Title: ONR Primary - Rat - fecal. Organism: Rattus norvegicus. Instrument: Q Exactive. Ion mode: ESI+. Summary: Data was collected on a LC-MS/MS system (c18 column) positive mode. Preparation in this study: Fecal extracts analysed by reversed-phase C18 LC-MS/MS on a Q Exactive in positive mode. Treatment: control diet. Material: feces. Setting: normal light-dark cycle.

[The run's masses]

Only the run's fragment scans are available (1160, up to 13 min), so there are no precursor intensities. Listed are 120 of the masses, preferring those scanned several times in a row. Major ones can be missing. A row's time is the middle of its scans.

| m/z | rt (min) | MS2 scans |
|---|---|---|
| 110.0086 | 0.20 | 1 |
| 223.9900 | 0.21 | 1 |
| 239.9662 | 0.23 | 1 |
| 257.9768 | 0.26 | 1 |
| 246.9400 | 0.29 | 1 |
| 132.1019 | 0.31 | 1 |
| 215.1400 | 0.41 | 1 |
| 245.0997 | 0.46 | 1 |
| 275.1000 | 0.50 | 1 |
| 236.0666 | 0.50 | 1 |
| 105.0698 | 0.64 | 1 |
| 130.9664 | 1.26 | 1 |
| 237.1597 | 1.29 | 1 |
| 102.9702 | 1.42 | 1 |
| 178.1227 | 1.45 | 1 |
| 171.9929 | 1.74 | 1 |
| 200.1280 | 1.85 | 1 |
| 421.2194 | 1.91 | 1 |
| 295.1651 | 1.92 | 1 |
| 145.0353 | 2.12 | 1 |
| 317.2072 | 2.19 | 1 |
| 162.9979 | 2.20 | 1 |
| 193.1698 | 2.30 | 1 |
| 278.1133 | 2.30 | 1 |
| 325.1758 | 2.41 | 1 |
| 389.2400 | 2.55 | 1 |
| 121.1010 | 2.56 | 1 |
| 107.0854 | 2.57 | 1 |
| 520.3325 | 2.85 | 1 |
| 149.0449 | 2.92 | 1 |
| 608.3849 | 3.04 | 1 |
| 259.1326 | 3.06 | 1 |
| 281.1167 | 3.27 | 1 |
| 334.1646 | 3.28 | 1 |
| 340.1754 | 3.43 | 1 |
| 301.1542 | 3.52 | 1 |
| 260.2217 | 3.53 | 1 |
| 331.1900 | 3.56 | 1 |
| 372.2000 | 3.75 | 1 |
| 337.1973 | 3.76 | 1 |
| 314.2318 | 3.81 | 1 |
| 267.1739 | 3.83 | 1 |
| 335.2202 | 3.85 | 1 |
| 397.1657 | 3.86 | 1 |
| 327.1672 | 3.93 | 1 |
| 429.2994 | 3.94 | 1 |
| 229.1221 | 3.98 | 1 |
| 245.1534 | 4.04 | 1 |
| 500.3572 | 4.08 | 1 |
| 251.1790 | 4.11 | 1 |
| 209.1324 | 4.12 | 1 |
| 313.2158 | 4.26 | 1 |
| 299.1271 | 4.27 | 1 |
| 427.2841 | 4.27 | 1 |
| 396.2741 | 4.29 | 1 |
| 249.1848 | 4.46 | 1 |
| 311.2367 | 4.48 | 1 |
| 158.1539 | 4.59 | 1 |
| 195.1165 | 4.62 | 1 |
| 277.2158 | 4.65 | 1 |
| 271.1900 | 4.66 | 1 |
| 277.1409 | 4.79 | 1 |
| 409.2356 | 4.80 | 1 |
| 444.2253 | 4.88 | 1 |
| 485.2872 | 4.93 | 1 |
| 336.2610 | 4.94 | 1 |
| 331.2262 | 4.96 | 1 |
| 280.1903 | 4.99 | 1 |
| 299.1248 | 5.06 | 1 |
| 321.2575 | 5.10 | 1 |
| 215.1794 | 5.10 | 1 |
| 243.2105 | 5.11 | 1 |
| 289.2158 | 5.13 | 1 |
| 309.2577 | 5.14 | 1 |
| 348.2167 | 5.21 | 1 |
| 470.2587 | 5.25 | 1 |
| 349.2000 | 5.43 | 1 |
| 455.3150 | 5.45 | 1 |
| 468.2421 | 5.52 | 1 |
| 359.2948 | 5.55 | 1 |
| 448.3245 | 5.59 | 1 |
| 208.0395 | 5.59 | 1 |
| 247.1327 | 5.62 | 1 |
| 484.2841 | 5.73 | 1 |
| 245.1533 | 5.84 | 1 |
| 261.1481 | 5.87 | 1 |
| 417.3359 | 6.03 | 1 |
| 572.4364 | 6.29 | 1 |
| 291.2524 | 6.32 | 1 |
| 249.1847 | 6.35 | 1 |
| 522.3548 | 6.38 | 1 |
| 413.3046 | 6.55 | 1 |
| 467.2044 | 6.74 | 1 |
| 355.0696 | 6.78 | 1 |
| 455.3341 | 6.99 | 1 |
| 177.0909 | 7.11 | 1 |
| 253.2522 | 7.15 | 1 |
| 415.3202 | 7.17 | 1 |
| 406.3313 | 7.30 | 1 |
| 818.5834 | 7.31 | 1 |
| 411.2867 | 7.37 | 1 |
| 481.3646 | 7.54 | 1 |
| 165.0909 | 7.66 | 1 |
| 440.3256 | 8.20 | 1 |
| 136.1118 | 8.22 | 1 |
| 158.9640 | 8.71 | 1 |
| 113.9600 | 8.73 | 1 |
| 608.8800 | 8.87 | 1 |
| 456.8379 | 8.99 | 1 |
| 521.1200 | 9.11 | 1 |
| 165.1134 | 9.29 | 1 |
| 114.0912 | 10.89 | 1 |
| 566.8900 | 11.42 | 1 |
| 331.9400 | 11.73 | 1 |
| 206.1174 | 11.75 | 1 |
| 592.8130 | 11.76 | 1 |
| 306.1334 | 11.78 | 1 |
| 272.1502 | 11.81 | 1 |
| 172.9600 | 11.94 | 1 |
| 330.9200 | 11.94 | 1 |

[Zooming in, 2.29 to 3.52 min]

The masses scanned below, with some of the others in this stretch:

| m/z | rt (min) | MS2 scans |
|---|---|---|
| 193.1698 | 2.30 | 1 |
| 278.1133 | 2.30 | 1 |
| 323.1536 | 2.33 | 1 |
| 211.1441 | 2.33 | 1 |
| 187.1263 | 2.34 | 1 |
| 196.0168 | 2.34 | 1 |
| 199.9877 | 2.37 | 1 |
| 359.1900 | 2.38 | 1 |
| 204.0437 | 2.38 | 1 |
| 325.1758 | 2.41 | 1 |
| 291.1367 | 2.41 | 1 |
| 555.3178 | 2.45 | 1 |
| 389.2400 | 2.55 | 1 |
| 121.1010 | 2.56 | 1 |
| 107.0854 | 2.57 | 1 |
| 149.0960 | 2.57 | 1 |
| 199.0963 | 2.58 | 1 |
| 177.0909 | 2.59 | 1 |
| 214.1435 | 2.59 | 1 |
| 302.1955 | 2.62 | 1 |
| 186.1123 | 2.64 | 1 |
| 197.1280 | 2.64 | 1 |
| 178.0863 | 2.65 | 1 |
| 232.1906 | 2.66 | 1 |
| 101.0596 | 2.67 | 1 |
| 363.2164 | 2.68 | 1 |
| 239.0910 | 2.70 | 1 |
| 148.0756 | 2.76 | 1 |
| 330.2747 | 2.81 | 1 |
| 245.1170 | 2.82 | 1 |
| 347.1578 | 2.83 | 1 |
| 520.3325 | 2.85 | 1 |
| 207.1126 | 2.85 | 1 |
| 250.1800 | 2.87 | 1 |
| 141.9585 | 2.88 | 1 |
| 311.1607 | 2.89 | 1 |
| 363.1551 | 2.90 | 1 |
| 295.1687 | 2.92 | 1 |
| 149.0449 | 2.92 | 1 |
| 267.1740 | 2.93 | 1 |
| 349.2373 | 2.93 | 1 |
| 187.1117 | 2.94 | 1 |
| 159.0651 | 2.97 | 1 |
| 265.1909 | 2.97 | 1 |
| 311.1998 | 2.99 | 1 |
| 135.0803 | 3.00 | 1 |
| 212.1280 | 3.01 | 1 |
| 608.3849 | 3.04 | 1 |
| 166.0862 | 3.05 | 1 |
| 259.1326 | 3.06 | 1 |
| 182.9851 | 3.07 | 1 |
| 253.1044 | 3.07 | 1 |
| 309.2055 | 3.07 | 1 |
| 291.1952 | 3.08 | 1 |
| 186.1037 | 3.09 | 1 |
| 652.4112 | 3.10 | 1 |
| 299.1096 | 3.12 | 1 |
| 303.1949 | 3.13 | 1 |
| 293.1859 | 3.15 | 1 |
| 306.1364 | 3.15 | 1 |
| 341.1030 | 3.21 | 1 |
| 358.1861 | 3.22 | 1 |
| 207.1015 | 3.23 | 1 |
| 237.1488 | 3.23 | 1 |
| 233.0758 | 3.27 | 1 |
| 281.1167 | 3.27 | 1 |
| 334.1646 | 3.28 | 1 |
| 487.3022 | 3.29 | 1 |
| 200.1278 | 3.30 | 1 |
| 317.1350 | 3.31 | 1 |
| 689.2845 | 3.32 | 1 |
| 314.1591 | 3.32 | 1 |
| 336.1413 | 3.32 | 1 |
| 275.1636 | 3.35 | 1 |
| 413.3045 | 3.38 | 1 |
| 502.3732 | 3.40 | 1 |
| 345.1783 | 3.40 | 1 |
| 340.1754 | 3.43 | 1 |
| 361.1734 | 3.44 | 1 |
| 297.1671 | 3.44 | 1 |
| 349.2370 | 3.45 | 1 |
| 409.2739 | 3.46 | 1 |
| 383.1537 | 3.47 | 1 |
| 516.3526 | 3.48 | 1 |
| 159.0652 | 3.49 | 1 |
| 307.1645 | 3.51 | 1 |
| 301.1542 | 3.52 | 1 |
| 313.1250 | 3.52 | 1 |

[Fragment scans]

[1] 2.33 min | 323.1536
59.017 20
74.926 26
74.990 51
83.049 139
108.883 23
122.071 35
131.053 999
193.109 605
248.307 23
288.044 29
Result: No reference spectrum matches. Candidate ion formulas, none certain: C15H23N4O2S+ 0.65. Top candidate: [M+H]+ of C15H22N4O2S. Under C15H23N4O2S+: fragment formulas: 193.109 C9H13N4O+, 131.053 C6H11OS+, 83.049 C5H7O+, 74.990 C2H3OS+.

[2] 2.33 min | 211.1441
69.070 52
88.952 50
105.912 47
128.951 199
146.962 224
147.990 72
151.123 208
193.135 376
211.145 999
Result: Ion formula C11H19N2O2+; adduct and structure open. A better scan would help confirm this. Estimated probability 0.93.
Annotated peaks:
  211.145 C11H19N2O2+ precursor
  193.135 C11H17N2O+ loss of H2O
  151.123 C9H15N2+ loss of C2H4O2
  69.070 C5H9+

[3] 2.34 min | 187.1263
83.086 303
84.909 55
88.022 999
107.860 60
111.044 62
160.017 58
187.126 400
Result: Likely 3-cyclohexyl-1,1-dimethylthiourea, CN(C)C(=S)NC1CCCCC1 (C9H18N2S, [M+H]+). A better scan would help confirm this. Estimated probability 0.73.
Chance of each structure for C9H18N2S [M+H]+:
  3-cyclohexyl-1,1-dimethylthiourea, CN(C)C(=S)NC1CCCCC1 0.73
  something else 0.27
Annotated peaks:
  187.126 C9H19N2S+ precursor
  88.022 C3H6NS+ loss of C6H13N
  83.086 C6H11+

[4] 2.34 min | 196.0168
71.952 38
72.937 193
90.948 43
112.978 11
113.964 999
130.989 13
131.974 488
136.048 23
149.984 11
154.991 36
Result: Reads as inorganic or metal-containing ion. Estimated probability 0.80.

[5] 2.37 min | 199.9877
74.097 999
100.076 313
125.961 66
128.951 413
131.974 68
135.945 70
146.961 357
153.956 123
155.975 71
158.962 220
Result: Reads as inorganic or metal-containing ion. Estimated probability 0.80.

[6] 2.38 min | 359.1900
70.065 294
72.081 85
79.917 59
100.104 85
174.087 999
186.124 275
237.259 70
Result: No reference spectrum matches. Formula: undetermined. By mass alone: 72.081 C4H10N+, 70.065 C4H8N+. Commonly read as 70.065 (proline immonium), though other structures fit.

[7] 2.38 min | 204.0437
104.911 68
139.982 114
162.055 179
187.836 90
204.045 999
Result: Reads as inorganic or metal-containing ion. Estimated probability 0.65.

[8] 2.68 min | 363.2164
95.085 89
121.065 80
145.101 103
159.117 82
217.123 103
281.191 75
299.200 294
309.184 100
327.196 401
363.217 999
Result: C21H31O5+; most likely C21H30O5 as [M+H]+. No structure assigned. Estimated probability 0.77.
Chance of each structure for C21H30O5 [M+H]+:
  5beta-Dihydroaldosterone, CC12CCC(=O)CC1CCC1C2C(O)CC2(C=O)C(C(=O)CO)CCC12 0.26
  Poststerone, CC(=O)C1CCC2(O)C3=CC(=O)C4CC(O)C(O)CC4(C)C3CCC12C 0.15
  CC(=O)C1CCC2C3CCC4CC(=O)CCC4(C)C3C(O)CC12C(=O)O 0.03
  something else 0.56
Annotated peaks:
  363.217 C21H31O5+ precursor
  327.196 C21H27O3+ loss of 2 H2O
  309.184 C21H25O2+ loss of 3 H2O
  299.200 C20H27O2+ loss of CH2O2 + H2O
  281.191 C20H25O+
  217.123 C14H17O2+
  159.117 C12H15+
  145.101 C11H13+
  121.065 C8H9O+
  95.085 C7H11+

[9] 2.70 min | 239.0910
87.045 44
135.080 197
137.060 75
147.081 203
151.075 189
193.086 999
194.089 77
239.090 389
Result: C12H15O5+; most likely C12H14O5 as [M+H]+. No structure assigned. Estimated probability 0.84.
Annotated peaks:
  239.090 C12H15O5+ precursor
  193.086 C11H13O3+ loss of CH2O2
  151.075 C9H11O2+ loss of C3H4O3
  147.081 C10H11O+ loss of C2H4O4
  137.060 C8H9O2+
  135.080 C9H11O+
  87.045 C4H7O2+

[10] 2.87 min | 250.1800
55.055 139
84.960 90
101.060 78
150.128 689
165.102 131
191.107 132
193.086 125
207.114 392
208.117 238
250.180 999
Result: Ion formula C15H24NO2+; adduct and structure open. A better scan would help confirm this. Estimated probability 0.97.
Annotated peaks:
  250.180 C15H24NO2+ precursor
  191.107 C12H15O2+ loss of C3H9N
  150.128 C10H16N+
  101.060 C5H9O2+
  55.055 C4H7+

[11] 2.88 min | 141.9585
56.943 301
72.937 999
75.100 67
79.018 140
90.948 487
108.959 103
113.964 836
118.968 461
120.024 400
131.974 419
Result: Reads as inorganic or metal-containing ion. Estimated probability 0.80.

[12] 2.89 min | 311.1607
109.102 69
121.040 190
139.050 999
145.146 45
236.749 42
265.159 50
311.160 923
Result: Tentative composition C18H24NaO3+. Another ion of the same compound would help confirm this. Some main peaks are unassigned, so the spectrum may be mixed.

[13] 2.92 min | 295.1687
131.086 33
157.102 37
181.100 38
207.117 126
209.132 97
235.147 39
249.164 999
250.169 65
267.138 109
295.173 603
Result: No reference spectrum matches. Candidate ion formulas, none certain: C20H23O2+ 0.89; C12H27N2O4S+ 0.11. Under C20H23O2+: assigned ions: 267.138 C18H19O2+, 249.164 C19H21+, 209.132 C16H17+, 207.117 C16H15+. Mass differences fit C2H4 to 267.138, CH2O2 to 249.164.

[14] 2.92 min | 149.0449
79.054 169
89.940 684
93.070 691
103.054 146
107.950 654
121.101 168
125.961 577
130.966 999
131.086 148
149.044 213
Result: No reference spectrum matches. Formula: undetermined. By mass alone: 79.054 C6H7+.

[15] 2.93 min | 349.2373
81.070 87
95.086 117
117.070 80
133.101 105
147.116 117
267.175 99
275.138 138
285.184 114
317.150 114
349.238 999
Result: Tentative composition C21H33O4+. Estimated probability 0.81.
Chance of each structure for C21H32O4 [M+H]+:
  CC(=O)OC1C2=CCC3C(CCC4(C)C(O)CCC34)C2(C)CCC1O 0.10
  CCOC(=O)C1C(=O)CC2CCC3C4CCC(O)C4(C)CCC3C21C 0.09
  CCOC1CC2(C)C(CCC3C4CCC(=O)C4(C)CC(=O)C32)CC1O 0.09
  CCOC(=O)C1C(=O)CC2(C)C1CCC1C3CCC(O)C3(C)CCC12 0.05
  something else 0.67
Annotated peaks:
  349.238 C21H33O4+ precursor
  267.175 C19H23O+
  147.116 C11H15+
  133.101 C10H13+
  117.070 C9H9+
  95.086 C7H11+
  81.070 C6H9+

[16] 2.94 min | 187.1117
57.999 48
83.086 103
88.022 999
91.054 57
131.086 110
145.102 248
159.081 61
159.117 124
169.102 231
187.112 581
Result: Ion formula C13H15O+; adduct and structure open. A better scan would help confirm this.

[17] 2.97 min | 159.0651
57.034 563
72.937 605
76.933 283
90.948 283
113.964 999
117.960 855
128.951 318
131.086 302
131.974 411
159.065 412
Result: Tentative composition C7H11O4+. A better scan would help confirm this. Some main peaks are unassigned, so the spectrum may be mixed.

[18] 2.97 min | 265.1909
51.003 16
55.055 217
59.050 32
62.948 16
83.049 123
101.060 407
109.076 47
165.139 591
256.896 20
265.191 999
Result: Tentative composition C15H25N2O2+. Estimated probability 0.63.
Annotated peaks:
  265.191 C15H25N2O2+ precursor
  165.139 C10H17N2+
  109.076 C6H9N2+
  101.060 C5H9O2+
  83.049 C5H7O+
  59.050 C3H7O+
  55.055 C4H7+

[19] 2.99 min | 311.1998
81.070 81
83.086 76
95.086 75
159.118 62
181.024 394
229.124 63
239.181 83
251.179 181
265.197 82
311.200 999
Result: Ion formula C21H27O2+; adduct and structure open.

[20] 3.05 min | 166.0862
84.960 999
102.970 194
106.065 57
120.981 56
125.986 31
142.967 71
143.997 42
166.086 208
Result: Ion formula C9H12NO2+; adduct and structure open. Some main peaks are unassigned, so the spectrum may be mixed.

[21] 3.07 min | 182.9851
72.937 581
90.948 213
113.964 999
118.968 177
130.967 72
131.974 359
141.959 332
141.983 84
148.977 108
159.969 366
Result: Reads as inorganic or metal-containing ion. Estimated probability 0.80.

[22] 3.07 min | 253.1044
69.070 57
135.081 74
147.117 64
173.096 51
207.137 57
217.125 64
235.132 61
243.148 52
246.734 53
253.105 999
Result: Ion formula C11H18NaO5+; adduct and structure open. Another ion of the same compound would help confirm this.

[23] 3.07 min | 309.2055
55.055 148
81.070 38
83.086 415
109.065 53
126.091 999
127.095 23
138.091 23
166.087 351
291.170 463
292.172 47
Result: Ion formula C18H29O4+; adduct and structure open. A better scan would help confirm this. Some main peaks are unassigned, so the spectrum may be mixed.

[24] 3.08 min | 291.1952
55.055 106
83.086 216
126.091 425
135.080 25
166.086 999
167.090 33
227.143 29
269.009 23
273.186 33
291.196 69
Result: Ion formula C18H27O3+; adduct and structure open. Another ion of the same compound would help confirm this. Some main peaks are unassigned, so the spectrum may be mixed.

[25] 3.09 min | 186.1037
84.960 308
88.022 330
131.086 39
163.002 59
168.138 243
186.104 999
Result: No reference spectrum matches. Formula: undetermined. By mass alone: 131.086 C10H11+.

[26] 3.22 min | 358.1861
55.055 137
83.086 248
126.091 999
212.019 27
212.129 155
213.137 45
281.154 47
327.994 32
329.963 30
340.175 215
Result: Level 4: C17H28NO7+.
Annotated peaks:
  340.175 C17H26NO6+ loss of H2O
  212.129 C11H18NO3+
  126.091 C7H12NO+
  83.086 C6H11+
  55.055 C4H7+

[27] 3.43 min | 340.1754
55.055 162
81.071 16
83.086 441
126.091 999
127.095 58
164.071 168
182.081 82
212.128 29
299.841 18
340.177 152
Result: Tentative composition C17H26NO6+. A better scan would help confirm this. Estimated probability 0.79.
Annotated peaks:
  340.177 C17H26NO6+ precursor
  182.081 C9H12NO3+
  164.071 C9H10NO2+
  126.091 C7H12NO+
  83.086 C6H11+
  55.055 C4H7+

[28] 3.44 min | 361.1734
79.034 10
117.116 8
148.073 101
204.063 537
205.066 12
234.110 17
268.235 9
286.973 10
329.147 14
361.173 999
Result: Tentative composition C17H26N2NaO5+. A better scan would help confirm this. Estimated probability 0.85.
Annotated peaks:
  361.173 C17H26N2NaO5+ precursor
  204.063 C9H11NNaO3+
  148.073 C7H11NNaO+

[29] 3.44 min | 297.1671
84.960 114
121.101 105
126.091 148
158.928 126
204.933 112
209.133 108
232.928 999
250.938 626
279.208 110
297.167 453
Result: Reads as inorganic or metal-containing ion. Estimated probability 0.80.

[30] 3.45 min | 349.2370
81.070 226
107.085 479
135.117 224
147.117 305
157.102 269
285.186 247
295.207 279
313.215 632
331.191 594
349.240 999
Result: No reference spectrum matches. Formula: undetermined. Mass differences fit 3 H2O to 295.207. By mass alone: 147.117 C11H15+, 135.117 C10H15+, 107.085 C8H11+, 81.070 C6H9+.

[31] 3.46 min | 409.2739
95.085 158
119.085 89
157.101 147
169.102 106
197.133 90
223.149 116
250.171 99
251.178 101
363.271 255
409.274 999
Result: Tentative composition C27H37O3+. Estimated probability 0.75.
Chance of each structure for C27H36O3 [M+H]+:
  Spiculoic acid A, CCC1=CC(C=Cc2ccccc2)(CC)C(CC)(C(=O)O)C2C(CC)C(=O)C(C)C12 0.13
  CC(O)C1=CCC(C)(C2CC3(C)C(O)CCC3C3CCC4=CC(=O)CCC4=C32)C=C1 0.07
  CC1(O)C(=O)C2(C)CCC3C(CC=C4CC(O)CCC43C)C2CC1c1ccccc1 0.06
  something else 0.74
Annotated peaks:
  409.274 C27H37O3+ precursor
  250.171 C19H22+•
  223.149 C17H19+
  197.133 C15H17+
  169.102 C13H13+
  157.101 C12H13+
  119.085 C9H11+
  95.085 C7H11+

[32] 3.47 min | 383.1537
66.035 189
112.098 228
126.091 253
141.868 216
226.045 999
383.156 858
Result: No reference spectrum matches. Candidate ion formulas, none certain: C20H23N4O2S+ 0.28. By mass alone: 66.035 C4H4N+.

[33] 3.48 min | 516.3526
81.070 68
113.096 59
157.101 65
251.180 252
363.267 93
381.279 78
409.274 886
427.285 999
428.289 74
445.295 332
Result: C27H50NO8+; most likely C27H46O8 as [M+NH4]+. No structure assigned. Estimated probability 0.87. Class: Steroids and steroid derivatives.
Annotated peaks:
  445.295 C27H41O5+
  427.285 C27H39O4+
  381.279 C26H37O2+
  251.180 C19H23+
  157.101 C12H13+
  113.096 C7H13O+
  81.070 C6H9+

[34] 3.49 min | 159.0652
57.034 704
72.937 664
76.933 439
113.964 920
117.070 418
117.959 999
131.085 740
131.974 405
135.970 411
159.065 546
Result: Tentative composition C7H11O4+. A better scan would help confirm this.

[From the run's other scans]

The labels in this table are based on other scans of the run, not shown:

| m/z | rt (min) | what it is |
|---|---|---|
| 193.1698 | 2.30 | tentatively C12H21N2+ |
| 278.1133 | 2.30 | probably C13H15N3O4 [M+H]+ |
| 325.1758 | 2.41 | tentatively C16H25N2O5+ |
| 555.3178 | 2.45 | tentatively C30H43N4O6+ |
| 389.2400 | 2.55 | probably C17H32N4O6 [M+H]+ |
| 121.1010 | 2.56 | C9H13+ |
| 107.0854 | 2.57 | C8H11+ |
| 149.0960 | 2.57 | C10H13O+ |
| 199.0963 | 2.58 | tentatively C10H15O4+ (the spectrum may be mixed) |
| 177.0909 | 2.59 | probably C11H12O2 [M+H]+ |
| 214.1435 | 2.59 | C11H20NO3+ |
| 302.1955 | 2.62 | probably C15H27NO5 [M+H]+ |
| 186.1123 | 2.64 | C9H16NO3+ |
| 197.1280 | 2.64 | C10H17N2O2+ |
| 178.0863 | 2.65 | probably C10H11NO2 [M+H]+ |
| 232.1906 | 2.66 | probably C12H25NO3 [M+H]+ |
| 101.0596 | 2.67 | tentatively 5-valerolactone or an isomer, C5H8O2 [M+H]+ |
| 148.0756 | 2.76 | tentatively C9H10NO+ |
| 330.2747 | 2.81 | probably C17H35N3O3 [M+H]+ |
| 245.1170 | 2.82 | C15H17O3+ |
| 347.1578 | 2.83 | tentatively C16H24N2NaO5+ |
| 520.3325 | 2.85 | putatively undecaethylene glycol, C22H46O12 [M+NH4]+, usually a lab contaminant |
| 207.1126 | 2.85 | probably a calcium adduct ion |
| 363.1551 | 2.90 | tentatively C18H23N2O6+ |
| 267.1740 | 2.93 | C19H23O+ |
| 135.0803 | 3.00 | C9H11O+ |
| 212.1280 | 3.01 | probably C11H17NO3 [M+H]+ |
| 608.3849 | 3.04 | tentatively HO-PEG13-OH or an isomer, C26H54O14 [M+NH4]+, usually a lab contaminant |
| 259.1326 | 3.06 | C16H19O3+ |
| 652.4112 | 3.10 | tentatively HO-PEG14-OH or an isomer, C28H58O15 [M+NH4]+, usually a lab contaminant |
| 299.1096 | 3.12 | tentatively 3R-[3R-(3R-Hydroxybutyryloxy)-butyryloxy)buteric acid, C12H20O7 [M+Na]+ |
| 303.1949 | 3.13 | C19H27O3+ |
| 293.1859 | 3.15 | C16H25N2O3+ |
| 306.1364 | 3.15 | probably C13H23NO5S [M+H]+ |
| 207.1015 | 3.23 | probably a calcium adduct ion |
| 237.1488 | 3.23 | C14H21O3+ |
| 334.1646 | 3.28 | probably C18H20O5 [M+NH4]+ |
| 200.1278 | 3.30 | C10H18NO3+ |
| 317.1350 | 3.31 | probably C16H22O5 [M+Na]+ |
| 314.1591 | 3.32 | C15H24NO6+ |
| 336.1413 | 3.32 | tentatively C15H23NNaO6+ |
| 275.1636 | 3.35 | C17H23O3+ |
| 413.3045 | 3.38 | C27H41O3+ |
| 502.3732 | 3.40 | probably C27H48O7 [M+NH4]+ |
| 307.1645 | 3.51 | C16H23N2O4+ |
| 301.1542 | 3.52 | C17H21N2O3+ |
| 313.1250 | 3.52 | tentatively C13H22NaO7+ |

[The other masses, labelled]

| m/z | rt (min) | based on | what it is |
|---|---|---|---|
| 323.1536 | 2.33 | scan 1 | no label |
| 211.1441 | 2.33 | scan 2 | probably C11H19N2O2+ |
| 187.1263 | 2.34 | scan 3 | likely 3-cyclohexyl-1,1-dimethylthiourea, C9H18N2S [M+H]+ |
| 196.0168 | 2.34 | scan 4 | probably an inorganic or metal-containing ion |
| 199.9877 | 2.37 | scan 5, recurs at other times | probably an inorganic or metal-containing ion (perhaps background, or a peak's tail) |
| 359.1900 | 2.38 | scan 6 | no label |
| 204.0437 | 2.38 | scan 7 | probably an inorganic or metal-containing ion |
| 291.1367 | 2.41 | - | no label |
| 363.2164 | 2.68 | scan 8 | probably C21H30O5 [M+H]+ |
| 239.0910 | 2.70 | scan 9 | probably C12H14O5 [M+H]+ |
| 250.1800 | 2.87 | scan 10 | probably C15H24NO2+ |
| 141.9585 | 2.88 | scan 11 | probably an inorganic or metal-containing ion |
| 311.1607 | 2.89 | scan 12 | tentatively C18H24NaO3+ (the spectrum may be mixed) |
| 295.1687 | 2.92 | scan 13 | no label |
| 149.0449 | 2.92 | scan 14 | no label |
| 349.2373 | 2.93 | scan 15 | tentatively C21H33O4+ |
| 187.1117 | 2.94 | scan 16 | probably C13H15O+ |
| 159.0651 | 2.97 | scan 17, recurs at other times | tentatively C7H11O4+ (the spectrum may be mixed) (perhaps background, or a peak's tail) |
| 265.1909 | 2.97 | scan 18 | tentatively C15H25N2O2+ |
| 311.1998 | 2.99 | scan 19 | probably C21H27O2+ |
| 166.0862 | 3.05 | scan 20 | probably C9H12NO2+ (the spectrum may be mixed) |
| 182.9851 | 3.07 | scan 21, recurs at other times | probably an inorganic or metal-containing ion (perhaps background, or a peak's tail) |
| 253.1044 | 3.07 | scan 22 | probably C11H18NaO5+ |
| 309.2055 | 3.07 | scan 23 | probably C18H29O4+ (the spectrum may be mixed) |
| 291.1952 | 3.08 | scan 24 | probably C18H27O3+ (the spectrum may be mixed) |
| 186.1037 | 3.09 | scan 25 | no label |
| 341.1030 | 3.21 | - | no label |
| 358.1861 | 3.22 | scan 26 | C17H28NO7+ |
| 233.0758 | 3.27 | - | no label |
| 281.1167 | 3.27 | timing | probably [M+H-2H2O]+ of the molecule that gives 334.1646 (C18H20O5) |
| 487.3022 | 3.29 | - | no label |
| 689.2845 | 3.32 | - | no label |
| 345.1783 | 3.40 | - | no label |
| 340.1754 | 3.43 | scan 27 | tentatively C17H26NO6+ |
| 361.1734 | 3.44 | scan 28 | tentatively C17H26N2NaO5+ |
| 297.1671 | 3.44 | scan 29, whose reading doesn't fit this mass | no label |
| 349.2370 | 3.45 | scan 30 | no label |
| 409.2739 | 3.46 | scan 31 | tentatively C27H37O3+ |
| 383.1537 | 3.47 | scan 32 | no label |
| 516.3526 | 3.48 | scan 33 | probably C27H46O8 [M+NH4]+ |
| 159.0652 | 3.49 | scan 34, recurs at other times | tentatively C7H11O4+ (perhaps background, or a peak's tail) |

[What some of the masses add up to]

- At 3.28 min, 2 masses probably come from one molecule, C18H20O5: 334.1646 [M+NH4]+ and 281.1167 [M+H-2H2O]+.